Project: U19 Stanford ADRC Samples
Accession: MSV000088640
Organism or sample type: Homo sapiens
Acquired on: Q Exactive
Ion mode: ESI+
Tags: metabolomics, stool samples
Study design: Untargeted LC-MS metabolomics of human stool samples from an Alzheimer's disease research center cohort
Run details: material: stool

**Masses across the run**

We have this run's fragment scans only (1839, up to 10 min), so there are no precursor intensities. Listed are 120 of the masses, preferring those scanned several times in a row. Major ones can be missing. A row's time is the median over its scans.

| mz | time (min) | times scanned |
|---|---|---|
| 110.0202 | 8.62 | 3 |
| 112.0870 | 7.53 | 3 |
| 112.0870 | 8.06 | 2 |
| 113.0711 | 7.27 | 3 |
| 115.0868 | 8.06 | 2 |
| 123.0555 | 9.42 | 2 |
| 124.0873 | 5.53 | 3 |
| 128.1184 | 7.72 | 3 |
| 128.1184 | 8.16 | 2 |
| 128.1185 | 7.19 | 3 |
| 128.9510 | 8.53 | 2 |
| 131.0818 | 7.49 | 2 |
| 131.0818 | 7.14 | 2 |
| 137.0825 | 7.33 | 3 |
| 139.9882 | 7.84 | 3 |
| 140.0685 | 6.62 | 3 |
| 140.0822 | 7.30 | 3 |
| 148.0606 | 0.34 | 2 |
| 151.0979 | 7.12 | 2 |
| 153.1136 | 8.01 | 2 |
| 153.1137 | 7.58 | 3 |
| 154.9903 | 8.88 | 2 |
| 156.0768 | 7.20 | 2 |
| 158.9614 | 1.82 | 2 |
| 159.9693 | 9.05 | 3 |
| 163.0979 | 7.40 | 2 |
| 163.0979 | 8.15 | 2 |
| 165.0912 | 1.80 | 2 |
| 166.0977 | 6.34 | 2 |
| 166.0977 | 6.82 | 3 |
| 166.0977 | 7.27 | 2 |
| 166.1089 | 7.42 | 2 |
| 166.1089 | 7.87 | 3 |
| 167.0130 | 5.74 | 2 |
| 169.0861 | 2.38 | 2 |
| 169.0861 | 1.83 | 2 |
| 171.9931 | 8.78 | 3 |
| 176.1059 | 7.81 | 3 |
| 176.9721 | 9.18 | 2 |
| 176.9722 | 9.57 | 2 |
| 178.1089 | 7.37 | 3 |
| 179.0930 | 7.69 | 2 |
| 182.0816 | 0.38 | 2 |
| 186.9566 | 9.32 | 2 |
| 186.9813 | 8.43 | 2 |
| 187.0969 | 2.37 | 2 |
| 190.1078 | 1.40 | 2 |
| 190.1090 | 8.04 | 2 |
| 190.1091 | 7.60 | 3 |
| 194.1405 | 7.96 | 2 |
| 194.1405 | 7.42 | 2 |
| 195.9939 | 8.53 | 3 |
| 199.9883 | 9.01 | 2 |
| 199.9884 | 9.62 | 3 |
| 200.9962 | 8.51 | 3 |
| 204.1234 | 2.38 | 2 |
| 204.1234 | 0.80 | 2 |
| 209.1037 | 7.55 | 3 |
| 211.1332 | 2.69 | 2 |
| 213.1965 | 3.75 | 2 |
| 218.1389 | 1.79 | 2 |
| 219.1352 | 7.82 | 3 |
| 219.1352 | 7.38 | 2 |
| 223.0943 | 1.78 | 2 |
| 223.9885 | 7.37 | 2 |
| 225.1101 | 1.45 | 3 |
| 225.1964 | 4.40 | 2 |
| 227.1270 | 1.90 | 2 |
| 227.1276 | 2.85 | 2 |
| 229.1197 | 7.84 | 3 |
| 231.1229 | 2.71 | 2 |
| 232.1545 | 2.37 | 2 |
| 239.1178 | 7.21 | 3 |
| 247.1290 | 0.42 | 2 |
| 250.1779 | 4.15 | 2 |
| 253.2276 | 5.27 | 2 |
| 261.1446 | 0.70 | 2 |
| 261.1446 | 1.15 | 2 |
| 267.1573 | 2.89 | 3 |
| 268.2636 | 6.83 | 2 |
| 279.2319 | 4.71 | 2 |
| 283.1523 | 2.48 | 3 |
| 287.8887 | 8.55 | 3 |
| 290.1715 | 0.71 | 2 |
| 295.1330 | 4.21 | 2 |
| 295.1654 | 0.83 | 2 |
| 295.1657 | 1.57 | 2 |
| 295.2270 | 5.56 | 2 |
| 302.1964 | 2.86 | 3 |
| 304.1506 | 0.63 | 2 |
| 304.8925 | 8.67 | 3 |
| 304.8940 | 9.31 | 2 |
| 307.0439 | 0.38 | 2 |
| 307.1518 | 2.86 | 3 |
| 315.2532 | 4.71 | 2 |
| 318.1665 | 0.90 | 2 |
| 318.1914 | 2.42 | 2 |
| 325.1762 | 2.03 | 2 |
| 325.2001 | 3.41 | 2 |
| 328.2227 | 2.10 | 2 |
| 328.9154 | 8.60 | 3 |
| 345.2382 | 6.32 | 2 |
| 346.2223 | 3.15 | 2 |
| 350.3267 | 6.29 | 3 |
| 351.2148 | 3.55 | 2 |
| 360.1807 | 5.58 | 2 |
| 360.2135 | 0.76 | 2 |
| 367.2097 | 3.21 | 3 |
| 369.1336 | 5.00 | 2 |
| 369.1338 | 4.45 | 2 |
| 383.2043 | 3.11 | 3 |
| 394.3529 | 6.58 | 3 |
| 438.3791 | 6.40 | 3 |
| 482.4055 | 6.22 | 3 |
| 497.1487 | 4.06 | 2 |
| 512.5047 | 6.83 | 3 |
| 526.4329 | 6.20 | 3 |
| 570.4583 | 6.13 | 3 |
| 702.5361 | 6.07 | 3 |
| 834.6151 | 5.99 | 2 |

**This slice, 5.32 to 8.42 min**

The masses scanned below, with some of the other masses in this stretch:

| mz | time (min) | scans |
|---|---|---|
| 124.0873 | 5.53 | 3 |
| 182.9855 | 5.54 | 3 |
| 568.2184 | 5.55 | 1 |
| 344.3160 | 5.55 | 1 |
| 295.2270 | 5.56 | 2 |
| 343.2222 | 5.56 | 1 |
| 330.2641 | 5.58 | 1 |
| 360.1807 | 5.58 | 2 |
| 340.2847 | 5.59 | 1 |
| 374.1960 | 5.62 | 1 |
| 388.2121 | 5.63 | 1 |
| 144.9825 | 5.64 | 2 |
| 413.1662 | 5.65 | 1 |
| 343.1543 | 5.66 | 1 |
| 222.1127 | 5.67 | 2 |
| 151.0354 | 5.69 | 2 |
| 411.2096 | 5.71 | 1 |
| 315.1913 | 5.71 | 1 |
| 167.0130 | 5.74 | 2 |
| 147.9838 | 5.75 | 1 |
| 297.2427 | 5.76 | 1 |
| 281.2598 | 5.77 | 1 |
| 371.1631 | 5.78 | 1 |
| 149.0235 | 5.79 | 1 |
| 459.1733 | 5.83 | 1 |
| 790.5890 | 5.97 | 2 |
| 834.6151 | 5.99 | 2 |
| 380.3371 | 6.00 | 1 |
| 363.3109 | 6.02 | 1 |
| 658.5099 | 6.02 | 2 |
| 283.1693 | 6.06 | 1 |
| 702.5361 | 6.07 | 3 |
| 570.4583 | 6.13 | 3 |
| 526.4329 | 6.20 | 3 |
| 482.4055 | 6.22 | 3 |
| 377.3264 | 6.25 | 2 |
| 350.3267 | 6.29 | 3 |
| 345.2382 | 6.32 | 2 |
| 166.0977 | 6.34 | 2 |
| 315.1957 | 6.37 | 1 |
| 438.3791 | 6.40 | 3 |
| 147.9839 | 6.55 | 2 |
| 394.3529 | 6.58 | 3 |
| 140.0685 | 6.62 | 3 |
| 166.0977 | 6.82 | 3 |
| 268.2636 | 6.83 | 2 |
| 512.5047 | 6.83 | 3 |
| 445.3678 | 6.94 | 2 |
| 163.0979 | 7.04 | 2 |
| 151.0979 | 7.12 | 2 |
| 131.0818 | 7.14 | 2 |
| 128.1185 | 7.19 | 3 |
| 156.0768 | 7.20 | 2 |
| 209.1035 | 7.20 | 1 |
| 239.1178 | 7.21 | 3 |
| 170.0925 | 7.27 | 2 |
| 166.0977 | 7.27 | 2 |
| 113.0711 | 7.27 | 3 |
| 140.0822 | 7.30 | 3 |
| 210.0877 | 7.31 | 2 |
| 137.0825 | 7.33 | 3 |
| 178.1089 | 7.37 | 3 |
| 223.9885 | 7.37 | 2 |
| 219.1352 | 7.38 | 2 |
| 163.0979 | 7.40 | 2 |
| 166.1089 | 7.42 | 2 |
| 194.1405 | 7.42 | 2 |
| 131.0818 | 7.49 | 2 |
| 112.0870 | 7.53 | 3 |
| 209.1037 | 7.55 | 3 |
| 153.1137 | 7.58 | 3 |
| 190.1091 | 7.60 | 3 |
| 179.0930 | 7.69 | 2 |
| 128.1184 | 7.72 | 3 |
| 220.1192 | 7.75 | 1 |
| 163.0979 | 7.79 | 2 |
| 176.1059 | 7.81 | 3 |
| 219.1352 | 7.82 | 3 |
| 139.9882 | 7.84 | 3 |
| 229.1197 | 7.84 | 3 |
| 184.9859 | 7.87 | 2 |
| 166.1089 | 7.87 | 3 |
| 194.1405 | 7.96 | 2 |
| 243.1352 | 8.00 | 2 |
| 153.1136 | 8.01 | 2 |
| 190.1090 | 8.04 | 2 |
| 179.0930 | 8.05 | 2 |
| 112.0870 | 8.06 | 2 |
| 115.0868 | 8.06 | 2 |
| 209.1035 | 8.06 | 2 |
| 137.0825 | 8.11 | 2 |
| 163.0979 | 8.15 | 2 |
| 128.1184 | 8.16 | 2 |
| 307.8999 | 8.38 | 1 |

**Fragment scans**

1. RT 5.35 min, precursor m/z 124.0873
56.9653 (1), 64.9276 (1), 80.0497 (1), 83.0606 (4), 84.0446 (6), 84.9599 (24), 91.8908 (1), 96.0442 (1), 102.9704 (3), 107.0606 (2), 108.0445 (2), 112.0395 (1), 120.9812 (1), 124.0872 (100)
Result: Ion formula probably C6H10N3+. The call may need more than this one scan.

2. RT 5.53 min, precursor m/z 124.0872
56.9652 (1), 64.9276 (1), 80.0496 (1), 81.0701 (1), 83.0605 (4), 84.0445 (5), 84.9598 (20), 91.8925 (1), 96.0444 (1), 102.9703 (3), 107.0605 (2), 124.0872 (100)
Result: Ion formula probably C6H10N3+. The call may need more than this one scan.

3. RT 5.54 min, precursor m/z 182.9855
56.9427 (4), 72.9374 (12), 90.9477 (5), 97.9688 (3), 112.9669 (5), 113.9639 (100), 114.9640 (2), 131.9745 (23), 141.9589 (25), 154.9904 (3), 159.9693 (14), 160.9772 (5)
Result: Reads as inorganic or metal-containing ion.

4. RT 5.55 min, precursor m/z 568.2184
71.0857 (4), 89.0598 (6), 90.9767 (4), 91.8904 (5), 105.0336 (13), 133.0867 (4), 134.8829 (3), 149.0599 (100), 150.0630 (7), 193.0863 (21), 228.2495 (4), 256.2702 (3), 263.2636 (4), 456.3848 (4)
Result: Ion C30H34NO10+, likely [M+NH4]+ of C30H30O10; structure open.
Peak assignments:
  89.0598 C4H9O2+
  105.0336 C7H5O+
  149.0599 C9H9O2+
  193.0863 C11H13O3+
Chance of each structure for C30H30O10 [M+NH4]+:
  O=C(OCCOCCOC(=O)c1ccccc1C(=O)OCCOCCOC(=O)c1ccccc1)c1ccccc1 (in silico) (19%)
  something else (81%)

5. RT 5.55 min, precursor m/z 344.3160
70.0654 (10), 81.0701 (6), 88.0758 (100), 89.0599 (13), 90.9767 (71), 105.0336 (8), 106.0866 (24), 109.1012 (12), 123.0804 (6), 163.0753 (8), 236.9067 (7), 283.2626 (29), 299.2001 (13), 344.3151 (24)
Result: Tentatively N,N-bis(2-hydroxyethyl)hexadecanamide, CCCCCCCCCCCCCCCC(=O)N(CCO)CCO or a related isomer (C20H41NO3, [M+H]+). Class: Fatty Acyls.
Peak assignments:
  70.0654 C4H8N+
  81.0701 C6H9+
  88.0758 C4H10NO+
  106.0866 C4H12NO2+
  109.1012 C8H13+
  123.0804 C8H11O+
  344.3151 precursor

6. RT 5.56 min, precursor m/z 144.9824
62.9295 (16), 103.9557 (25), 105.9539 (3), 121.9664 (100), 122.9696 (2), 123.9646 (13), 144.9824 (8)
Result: Reads as inorganic or metal-containing ion.

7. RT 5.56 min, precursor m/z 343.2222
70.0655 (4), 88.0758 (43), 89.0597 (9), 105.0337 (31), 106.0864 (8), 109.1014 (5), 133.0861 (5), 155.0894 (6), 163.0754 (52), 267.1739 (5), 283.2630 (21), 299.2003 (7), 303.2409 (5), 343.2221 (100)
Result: Fragments with one fitting formula: 133.0861 C6H13O3+, 109.1014 C8H13+, 106.0864 C4H12NO2+, 89.0597 C4H9O2+, 88.0758 C4H10NO+, 70.0655 C4H8N+.

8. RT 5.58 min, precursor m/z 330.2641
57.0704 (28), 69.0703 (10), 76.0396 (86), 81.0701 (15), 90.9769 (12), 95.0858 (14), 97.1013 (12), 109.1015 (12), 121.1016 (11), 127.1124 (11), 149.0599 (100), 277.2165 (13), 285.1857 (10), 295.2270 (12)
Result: Ion C18H36NO4+, likely [M+H]+ of C18H35NO4; structure open.
Peak assignments:
  57.0704 C4H9+
  69.0703 C5H9+
  76.0396 C2H6NO2+
  81.0701 C6H9+
  95.0858 C7H11+
  97.1013 C7H13+
  109.1015 C8H13+
  121.1016 C9H13+
  127.1124 C8H15O+
  149.0599 C9H9O2+
  277.2165 C18H29O2+ (2 H2O + NH3 lost)
  295.2270 C18H31O3+ (H2O + NH3 lost)
Chance of each structure for C18H35NO4 [M+H]+:
  3-hydroxyhexadecanoyl glycine, CCCCCCCCCCCCCC(O)CC(=O)NCC(=O)O (28%)
  something else (72%)

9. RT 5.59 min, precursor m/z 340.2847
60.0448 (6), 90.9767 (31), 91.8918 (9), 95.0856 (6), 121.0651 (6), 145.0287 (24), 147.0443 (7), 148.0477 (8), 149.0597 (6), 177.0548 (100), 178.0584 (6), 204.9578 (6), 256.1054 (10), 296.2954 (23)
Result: Ion formula probably C20H38NO3+.

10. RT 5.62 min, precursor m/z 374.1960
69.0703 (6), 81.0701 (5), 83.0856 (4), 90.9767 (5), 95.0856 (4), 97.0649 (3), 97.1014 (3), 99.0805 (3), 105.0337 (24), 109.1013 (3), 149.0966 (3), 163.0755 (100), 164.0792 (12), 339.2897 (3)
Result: Ion C21H28NO5+, likely [M+NH4]+ of C21H24O5; structure open.
Peak assignments:
  69.0703 C5H9+
  81.0701 C6H9+
  105.0337 C7H5O+
  163.0755 C10H11O2+
Chance of each structure for C21H24O5 [M+NH4]+:
  CC(COC(C)C(C)OC(=O)c1ccccc1)OC(=O)c1ccccc1 (in silico) (16%)
  something else (84%)

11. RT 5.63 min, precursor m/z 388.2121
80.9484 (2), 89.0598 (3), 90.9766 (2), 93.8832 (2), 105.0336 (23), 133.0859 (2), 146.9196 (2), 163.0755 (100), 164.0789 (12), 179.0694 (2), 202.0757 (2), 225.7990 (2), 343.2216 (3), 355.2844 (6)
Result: Ion formula C22H30NO5+; adduct and structure open. A better scan would help confirm this.
Peak assignments:
  105.0336 C7H5O+
  163.0755 C10H11O2+

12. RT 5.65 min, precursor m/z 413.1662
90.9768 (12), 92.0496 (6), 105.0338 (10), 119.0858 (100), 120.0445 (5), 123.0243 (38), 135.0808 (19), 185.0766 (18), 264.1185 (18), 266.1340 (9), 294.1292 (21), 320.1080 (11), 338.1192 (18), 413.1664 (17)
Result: Fragments with one fitting formula: 135.0808 C9H11O+, 119.0858 C9H11+, 92.0496 C6H6N+.

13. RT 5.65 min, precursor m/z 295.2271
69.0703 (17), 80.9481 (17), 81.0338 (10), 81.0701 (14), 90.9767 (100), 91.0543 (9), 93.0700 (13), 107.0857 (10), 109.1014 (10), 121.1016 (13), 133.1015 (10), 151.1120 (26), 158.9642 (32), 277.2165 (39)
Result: Ion C18H31O3+, likely [M+H]+ of C18H30O3; structure open. Some main peaks are unassigned, so the spectrum may be mixed.

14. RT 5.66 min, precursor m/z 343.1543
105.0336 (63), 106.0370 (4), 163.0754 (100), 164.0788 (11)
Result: Tentatively Di(propylene glycol) dibenzoate, CC(COCC(C)OC(=O)c1ccccc1)OC(=O)c1ccccc1 (C20H22O5, [M+H]+).
Peak assignments:
  105.0336 C7H5O+
  163.0754 C10H11O2+ (C10H12O3 lost)
Chance of each structure for C20H22O5 [M+H]+:
  Di(propylene glycol) dibenzoate, CC(COCC(C)OC(=O)c1ccccc1)OC(=O)c1ccccc1 (61%)
  2-(2-benzoyloxypropoxy)propyl benzoate, CC(COC(=O)c1ccccc1)OCC(C)OC(=O)c1ccccc1 (11%)
  3-(3-benzoyloxypropoxy)propyl benzoate, O=C(OCCCOCCCOC(=O)c1ccccc1)c1ccccc1 (10%)
  2-(1-benzoyloxypropan-2-yloxy)propyl benzoate, CC(COC(=O)c1ccccc1)OC(C)COC(=O)c1ccccc1 (9%)
  something else (9%)

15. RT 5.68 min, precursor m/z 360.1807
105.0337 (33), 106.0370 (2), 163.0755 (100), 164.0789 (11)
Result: Appears at about the same time as scan 14, and together they fit one molecule, C20H22O5, as [M+H]+ there and [M+NH4]+ here. Tentatively Di(propylene glycol) dibenzoate, CC(COCC(C)OC(=O)c1ccccc1)OC(=O)c1ccccc1 (C20H22O5, [M+NH4]+).
Peak assignments:
  105.0337 C7H5O+
  163.0755 C10H11O2+ (C10H15NO3 lost)
Chance of each structure for C20H22O5 [M+NH4]+:
  Di(propylene glycol) dibenzoate, CC(COCC(C)OC(=O)c1ccccc1)OC(=O)c1ccccc1 (63%)
  2-(2-benzoyloxypropoxy)propyl benzoate, CC(COC(=O)c1ccccc1)OCC(C)OC(=O)c1ccccc1 (14%)
  2-(1-benzoyloxypropan-2-yloxy)propyl benzoate, CC(COC(=O)c1ccccc1)OC(C)COC(=O)c1ccccc1 (6%)
  3-(3-benzoyloxypropoxy)propyl benzoate, O=C(OCCCOCCCOC(=O)c1ccccc1)c1ccccc1 (4%)
  something else (13%)

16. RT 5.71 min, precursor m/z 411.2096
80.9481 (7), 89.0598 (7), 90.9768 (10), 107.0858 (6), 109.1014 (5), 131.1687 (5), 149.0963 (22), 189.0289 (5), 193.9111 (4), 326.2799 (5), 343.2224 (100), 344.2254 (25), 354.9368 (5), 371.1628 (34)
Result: Fragments with one fitting formula: 149.0963 C10H13O+, 107.0858 C8H11+, 89.0598 C4H9O2+.

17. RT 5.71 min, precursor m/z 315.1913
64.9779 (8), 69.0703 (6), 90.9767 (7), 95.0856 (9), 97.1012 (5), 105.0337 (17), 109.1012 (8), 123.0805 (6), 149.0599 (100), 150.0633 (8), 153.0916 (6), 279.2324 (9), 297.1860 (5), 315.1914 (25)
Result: Fragments with one fitting formula: 153.0916 C9H13O2+, 123.0805 C8H11O+, 109.1012 C8H13+, 97.1012 C7H13+, 95.0856 C7H11+, 69.0703 C5H9+. Ranked ion formulas (unconfirmed): C15H27N2O5+, score 0.28.

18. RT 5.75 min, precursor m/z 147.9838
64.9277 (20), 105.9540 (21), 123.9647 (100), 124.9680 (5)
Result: Reads as inorganic or metal-containing ion.

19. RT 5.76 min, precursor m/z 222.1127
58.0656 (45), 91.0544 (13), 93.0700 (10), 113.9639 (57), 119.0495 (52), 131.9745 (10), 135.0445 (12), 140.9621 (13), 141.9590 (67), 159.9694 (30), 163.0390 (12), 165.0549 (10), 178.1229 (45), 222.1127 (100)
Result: Ion formula probably C12H16NO3+.
Peak assignments:
  58.0656 C3H8N+ (C9H8O3 lost)
  91.0544 C7H7+ (C5H9NO3 lost)
  93.0700 C7H9+ (C5H7NO3 lost)
  119.0495 C8H7O+ (C4H9NO2 lost)
  135.0445 C8H7O2+ (C4H9NO lost)
  163.0390 C9H7O3+ (C3H9N lost)
  165.0549 C9H9O3+ (C3H7N lost)
  178.1229 C11H16NO+ (CO2 lost)
  222.1127 precursor

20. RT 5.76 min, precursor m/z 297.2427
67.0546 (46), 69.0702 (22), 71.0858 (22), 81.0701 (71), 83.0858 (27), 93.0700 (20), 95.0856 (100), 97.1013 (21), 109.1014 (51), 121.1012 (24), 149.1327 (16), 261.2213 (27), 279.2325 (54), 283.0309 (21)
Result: Tentatively the lipid FA 18:1;O2 (C18H34O4, [M+H-H2O]+).
Peak assignments:
  67.0546 C5H7+
  69.0702 C5H9+
  71.0858 C5H11+
  81.0701 C6H9+
  83.0858 C6H11+
  93.0700 C7H9+
  95.0856 C7H11+
  97.1013 C7H13+
  109.1014 C8H13+ (C10H20O3 lost)
  121.1012 C9H13+ (C9H20O3 lost)
  149.1327 C11H17+ (C7H16O3 lost)
  261.2213 C18H29O+ (2 H2O lost)
  279.2325 C18H31O2+ (H2O lost)

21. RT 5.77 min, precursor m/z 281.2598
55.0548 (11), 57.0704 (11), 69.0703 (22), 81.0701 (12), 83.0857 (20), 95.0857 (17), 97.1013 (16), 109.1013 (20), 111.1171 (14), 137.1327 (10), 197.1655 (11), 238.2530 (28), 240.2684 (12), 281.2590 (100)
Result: Ion formula probably C17H33N2O+.
Peak assignments:
  55.0548 C4H7+
  57.0704 C4H9+
  69.0703 C5H9+
  81.0701 C6H9+
  83.0857 C6H11+ (C11H22N2O lost)
  95.0857 C7H11+ (C10H22N2O lost)
  97.1013 C7H13+ (C10H20N2O lost)
  109.1013 C8H13+ (C9H20N2O lost)
  111.1171 C8H15+ (C9H18N2O lost)
  137.1327 C10H17+ (C7H16N2O lost)
  197.1655 C11H21N2O+ (C6H12 lost)
  238.2530 C16H32N+ (HNCO lost)
  281.2590 precursor

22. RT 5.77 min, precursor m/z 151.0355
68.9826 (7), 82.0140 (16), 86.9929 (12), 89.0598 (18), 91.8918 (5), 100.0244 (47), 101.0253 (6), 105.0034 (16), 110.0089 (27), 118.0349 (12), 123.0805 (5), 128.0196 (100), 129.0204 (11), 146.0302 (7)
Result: Likely magnesium adduct ion: MgC5H7N2O2+.

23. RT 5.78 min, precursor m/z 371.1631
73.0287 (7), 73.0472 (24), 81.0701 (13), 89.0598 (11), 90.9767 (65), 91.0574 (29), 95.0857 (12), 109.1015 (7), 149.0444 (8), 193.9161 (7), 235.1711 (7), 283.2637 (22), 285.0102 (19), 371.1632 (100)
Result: Reads as metal adduct ion. A better scan would help confirm this.

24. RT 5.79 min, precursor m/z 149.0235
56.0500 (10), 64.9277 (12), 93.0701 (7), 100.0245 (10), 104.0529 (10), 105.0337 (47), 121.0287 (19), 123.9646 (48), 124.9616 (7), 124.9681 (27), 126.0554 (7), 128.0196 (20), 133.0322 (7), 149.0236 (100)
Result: Ion formula probably C8H5O3+. May be an in-source fragment.

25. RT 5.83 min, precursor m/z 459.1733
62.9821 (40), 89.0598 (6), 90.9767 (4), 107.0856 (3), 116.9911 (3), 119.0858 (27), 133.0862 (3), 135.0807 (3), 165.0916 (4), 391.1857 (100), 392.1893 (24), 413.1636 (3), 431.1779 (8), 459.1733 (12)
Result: Fragments with one fitting formula: 119.0858 C9H11+, 89.0598 C4H9O2+.

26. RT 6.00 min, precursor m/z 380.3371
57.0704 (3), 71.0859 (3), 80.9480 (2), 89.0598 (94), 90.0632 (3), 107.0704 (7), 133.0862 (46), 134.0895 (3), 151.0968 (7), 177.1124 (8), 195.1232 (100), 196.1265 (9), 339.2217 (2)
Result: Tentatively 3,6,9,12-Tetraoxatetracosan-1-ol, CCCCCCCCCCCCOCCOCCOCCOCCO or a related isomer (C20H42O5, [M+NH4]+). Class: Organooxygen compounds.
Peak assignments:
  107.0704 C4H11O3+
  151.0968 C6H15O4+
  195.1232 C8H19O5+ (C12H27N lost)

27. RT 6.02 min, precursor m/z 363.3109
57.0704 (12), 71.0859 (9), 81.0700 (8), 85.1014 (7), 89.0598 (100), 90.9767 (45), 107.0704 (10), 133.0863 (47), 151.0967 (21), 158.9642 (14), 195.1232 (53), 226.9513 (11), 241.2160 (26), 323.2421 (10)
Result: Elutes with scan 26, and the two masses fit one molecule, C20H42O5, as [M+NH4]+ there and [M+H]+ here. So this ion is probably C20H43O5+.
Peak assignments:
  57.0704 C4H9+
  71.0859 C5H11+
  81.0700 C6H9+
  85.1014 C6H13+
  107.0704 C4H11O3+
  151.0967 C6H15O4+
  195.1232 C8H19O5+ (C12H24 lost)

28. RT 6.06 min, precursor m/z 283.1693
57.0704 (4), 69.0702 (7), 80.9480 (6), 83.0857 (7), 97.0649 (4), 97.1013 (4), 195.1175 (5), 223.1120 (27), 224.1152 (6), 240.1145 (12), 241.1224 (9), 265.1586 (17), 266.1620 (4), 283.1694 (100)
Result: Ion formula C19H23O2+; adduct and structure open.
Peak assignments:
  57.0704 C4H9+
  69.0702 C5H9+
  83.0857 C6H11+
  97.0649 C6H9O+ (C13H14O lost)
  97.1013 C7H13+ (C12H10O2 lost)
  195.1175 C15H15+ (C4H8O2 lost)
  223.1120 C16H15O+ (C3H8O lost)
  240.1145 C16H16O2+•
  241.1224 C16H17O2+ (C3H6 lost)
  265.1586 C19H21O+ (H2O lost)
  283.1694 precursor

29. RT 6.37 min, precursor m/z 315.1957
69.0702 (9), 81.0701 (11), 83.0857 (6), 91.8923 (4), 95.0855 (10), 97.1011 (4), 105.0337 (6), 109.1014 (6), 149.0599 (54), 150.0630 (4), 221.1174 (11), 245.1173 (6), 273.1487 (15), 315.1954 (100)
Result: Ion formula C20H27O3+; adduct and structure open.
Peak assignments:
  69.0702 C5H9+
  81.0701 C6H9+
  83.0857 C6H11+
  95.0855 C7H11+
  97.1011 C7H13+
  105.0337 C7H5O+
  109.1014 C8H13+
  149.0599 C9H9O2+ (C11H18O lost)
  221.1174 C13H17O3+ (C7H10 lost)
  245.1173 C15H17O3+ (C5H10 lost)
  273.1487 C17H21O3+ (C3H6 lost)
  315.1954 precursor

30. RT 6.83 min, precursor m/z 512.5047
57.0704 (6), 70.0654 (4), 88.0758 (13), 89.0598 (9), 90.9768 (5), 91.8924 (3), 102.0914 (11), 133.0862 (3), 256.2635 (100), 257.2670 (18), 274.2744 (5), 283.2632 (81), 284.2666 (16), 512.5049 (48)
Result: Ion formula C32H66NO3+; adduct and structure open.
Peak assignments:
  57.0704 C4H9+
  88.0758 C4H10NO+
  102.0914 C5H12NO+
  256.2635 C16H34NO+
  274.2744 C16H36NO2+
  283.2632 C18H35O2+
  512.5049 precursor

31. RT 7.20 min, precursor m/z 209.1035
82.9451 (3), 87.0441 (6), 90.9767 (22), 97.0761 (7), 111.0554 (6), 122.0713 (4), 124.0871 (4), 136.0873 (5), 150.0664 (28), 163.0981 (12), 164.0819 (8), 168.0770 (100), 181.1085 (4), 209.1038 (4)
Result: Ion formula C9H13N4O2+; adduct and structure open.
Peak assignments:
  87.0441 C4H7O2+ (C5H6N4 lost)
  97.0761 C5H9N2+ (C4H4N2O2 lost)
  111.0554 C5H7N2O+ (C4H6N2O lost)
  136.0873 C7H10N3+ (C2H3NO2 lost)
  150.0664 C7H8N3O+ (C2H5NO lost)
  163.0981 C8H11N4+ (CH2O2 lost)
  164.0819 C8H10N3O+ (CH3NO lost)
  168.0770 C7H10N3O2+ (C2H3N lost)
  181.1085 C8H13N4O+ (CO lost)
  209.1038 precursor

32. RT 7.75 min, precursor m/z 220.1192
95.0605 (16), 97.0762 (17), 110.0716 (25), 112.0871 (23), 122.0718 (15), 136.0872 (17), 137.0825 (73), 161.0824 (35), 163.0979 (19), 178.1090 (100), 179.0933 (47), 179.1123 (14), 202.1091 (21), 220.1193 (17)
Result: Ion formula probably C10H14N5O+.
Peak assignments:
  95.0605 C5H7N2+ (C5H7N3O lost)
  97.0762 C5H9N2+ (C5H5N3O lost)
  110.0716 C5H8N3+ (C5H6N2O lost)
  112.0871 C5H10N3+ (C5H4N2O lost)
  122.0718 C6H8N3+ (C4H6N2O lost)
  136.0872 C7H10N3+ (C3H4N2O lost)
  137.0825 C6H9N4+ (C4H5NO lost)
  161.0824 C8H9N4+ (C2H5NO lost)
  163.0979 C8H11N4+ (C2H3NO lost)
  178.1090 C8H12N5+ (C2H2O lost)
  179.0933 C8H11N4O+ (C2H3N lost)
  202.1091 C10H12N5+ (H2O lost)
  220.1193 precursor

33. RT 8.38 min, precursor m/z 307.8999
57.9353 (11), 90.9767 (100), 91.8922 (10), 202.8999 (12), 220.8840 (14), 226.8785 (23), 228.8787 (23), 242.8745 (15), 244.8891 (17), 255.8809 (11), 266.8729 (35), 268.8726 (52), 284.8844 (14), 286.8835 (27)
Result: Reads as inorganic or metal-containing ion.

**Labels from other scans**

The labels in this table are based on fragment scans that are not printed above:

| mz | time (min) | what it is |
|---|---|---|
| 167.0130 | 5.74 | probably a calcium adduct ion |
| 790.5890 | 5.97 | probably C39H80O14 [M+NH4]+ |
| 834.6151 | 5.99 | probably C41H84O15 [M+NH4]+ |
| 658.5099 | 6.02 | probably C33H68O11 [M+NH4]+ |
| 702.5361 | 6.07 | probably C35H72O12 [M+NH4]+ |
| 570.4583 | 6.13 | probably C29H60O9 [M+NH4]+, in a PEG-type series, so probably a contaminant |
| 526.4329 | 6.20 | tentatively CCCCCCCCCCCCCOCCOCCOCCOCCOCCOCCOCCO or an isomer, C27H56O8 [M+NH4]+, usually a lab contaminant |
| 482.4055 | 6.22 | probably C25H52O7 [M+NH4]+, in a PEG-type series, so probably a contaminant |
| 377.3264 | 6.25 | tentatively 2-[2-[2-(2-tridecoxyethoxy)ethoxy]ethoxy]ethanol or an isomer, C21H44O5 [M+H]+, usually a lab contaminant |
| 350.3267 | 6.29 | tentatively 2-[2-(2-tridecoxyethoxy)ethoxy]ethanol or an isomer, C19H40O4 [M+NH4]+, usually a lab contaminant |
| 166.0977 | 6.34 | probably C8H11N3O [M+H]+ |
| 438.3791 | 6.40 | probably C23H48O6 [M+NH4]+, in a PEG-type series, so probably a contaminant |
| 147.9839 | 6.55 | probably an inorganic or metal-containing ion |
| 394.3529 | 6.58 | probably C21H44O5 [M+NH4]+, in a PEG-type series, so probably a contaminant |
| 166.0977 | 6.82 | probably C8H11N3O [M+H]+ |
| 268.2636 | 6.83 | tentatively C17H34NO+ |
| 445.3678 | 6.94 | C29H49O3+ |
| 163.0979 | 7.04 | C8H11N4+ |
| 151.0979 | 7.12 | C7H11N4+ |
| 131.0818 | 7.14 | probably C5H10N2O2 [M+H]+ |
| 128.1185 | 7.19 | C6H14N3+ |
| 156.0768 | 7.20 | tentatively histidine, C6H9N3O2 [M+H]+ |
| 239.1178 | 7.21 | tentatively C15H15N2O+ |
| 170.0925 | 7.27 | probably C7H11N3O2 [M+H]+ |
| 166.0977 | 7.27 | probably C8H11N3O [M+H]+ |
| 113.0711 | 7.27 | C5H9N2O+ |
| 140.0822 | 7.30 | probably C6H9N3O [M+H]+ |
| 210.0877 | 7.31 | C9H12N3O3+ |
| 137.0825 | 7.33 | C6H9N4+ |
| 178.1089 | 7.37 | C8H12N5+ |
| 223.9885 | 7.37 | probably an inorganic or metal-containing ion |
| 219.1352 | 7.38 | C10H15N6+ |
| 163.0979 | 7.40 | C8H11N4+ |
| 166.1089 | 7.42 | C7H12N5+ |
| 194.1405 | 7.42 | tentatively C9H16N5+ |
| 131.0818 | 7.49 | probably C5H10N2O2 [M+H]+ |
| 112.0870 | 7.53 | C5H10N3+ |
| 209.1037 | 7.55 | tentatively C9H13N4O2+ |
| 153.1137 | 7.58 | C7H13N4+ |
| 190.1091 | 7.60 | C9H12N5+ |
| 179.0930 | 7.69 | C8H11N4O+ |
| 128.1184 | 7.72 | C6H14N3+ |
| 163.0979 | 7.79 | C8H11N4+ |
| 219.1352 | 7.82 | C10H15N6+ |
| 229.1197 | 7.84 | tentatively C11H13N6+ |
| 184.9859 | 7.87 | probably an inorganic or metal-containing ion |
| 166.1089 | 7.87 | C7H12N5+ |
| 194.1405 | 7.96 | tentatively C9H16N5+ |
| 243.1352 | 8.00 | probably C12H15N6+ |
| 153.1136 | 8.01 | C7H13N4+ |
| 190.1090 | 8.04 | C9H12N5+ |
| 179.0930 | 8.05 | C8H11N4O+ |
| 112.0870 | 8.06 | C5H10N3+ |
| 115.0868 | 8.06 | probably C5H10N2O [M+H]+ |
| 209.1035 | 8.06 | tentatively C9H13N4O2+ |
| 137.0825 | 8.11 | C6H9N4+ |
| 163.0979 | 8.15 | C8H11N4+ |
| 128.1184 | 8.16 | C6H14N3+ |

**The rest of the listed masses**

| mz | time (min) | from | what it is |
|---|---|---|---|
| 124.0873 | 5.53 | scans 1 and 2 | tentatively C6H10N3+ |
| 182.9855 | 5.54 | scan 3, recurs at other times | probably an inorganic or metal-containing ion (perhaps background, or a peak's tail) |
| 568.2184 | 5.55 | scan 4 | probably C30H30O10 [M+NH4]+ |
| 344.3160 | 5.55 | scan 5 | tentatively N,N-bis(2-hydroxyethyl)hexadecanamide or an isomer, C20H41NO3 [M+H]+, usually a lab contaminant |
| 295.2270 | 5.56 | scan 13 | probably C18H30O3 [M+H]+ (the spectrum may be mixed) |
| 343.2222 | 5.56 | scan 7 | not assigned |
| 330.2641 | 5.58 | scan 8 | probably C18H35NO4 [M+H]+ |
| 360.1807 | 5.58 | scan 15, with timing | probably [M+NH4]+ of the molecule that gives 343.1543 (tentatively Di(propylene glycol) dibenzoate), usually a lab contaminant |
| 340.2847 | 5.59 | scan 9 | tentatively C20H38NO3+ |
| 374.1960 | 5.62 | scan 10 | probably C21H24O5 [M+NH4]+ |
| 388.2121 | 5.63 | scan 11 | probably C22H30NO5+ |
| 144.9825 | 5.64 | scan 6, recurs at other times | probably an inorganic or metal-containing ion (perhaps background, or a peak's tail) |
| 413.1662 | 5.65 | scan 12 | not assigned |
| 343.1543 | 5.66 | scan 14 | tentatively Di(propylene glycol) dibenzoate, C20H22O5 [M+H]+, usually a lab contaminant |
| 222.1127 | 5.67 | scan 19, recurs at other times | tentatively C12H16NO3+ (perhaps background, or a peak's tail) |
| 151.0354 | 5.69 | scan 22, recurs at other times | probably a magnesium adduct ion (perhaps background, or a peak's tail) |
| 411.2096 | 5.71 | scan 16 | not assigned |
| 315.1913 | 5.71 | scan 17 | not assigned |
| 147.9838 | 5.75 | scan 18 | probably an inorganic or metal-containing ion |
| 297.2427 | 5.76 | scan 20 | tentatively FA 18:1;O2, C18H34O4 [M+H-H2O]+ |
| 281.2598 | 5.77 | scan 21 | tentatively C17H33N2O+ |
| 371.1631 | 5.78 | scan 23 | probably a metal adduct ion |
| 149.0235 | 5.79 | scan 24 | tentatively C8H5O3+ |
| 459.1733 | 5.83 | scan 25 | not assigned |
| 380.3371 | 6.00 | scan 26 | tentatively 3,6,9,12-Tetraoxatetracosan-1-ol or an isomer, C20H42O5 [M+NH4]+, usually a lab contaminant |
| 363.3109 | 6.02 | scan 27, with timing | probably [M+H]+ of the molecule that gives 380.3371 (tentatively 3,6,9,12-Tetraoxatetracosan-1-ol or an isomer), usually a lab contaminant |
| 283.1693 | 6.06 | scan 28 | C19H23O2+ |
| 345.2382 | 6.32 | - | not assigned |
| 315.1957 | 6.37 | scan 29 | C20H27O3+ |
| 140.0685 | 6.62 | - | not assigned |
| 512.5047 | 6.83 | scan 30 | C32H66NO3+ |
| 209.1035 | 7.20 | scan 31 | C9H13N4O2+ |
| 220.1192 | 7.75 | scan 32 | tentatively C10H14N5O+ |
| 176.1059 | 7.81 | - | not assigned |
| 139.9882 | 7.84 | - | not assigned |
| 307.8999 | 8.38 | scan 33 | probably an inorganic or metal-containing ion |

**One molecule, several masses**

- At 5.66 min, 2 masses probably come from one molecule, tentatively Di(propylene glycol) dibenzoate (C20H22O5), usually a lab contaminant: 343.1543 [M+H]+ and 360.1807 [M+NH4]+.
- At 6.00 min, 2 masses probably come from one molecule, tentatively 3,6,9,12-Tetraoxatetracosan-1-ol or an isomer (C20H42O5), usually a lab contaminant: 380.3371 [M+NH4]+ and 363.3109 [M+H]+.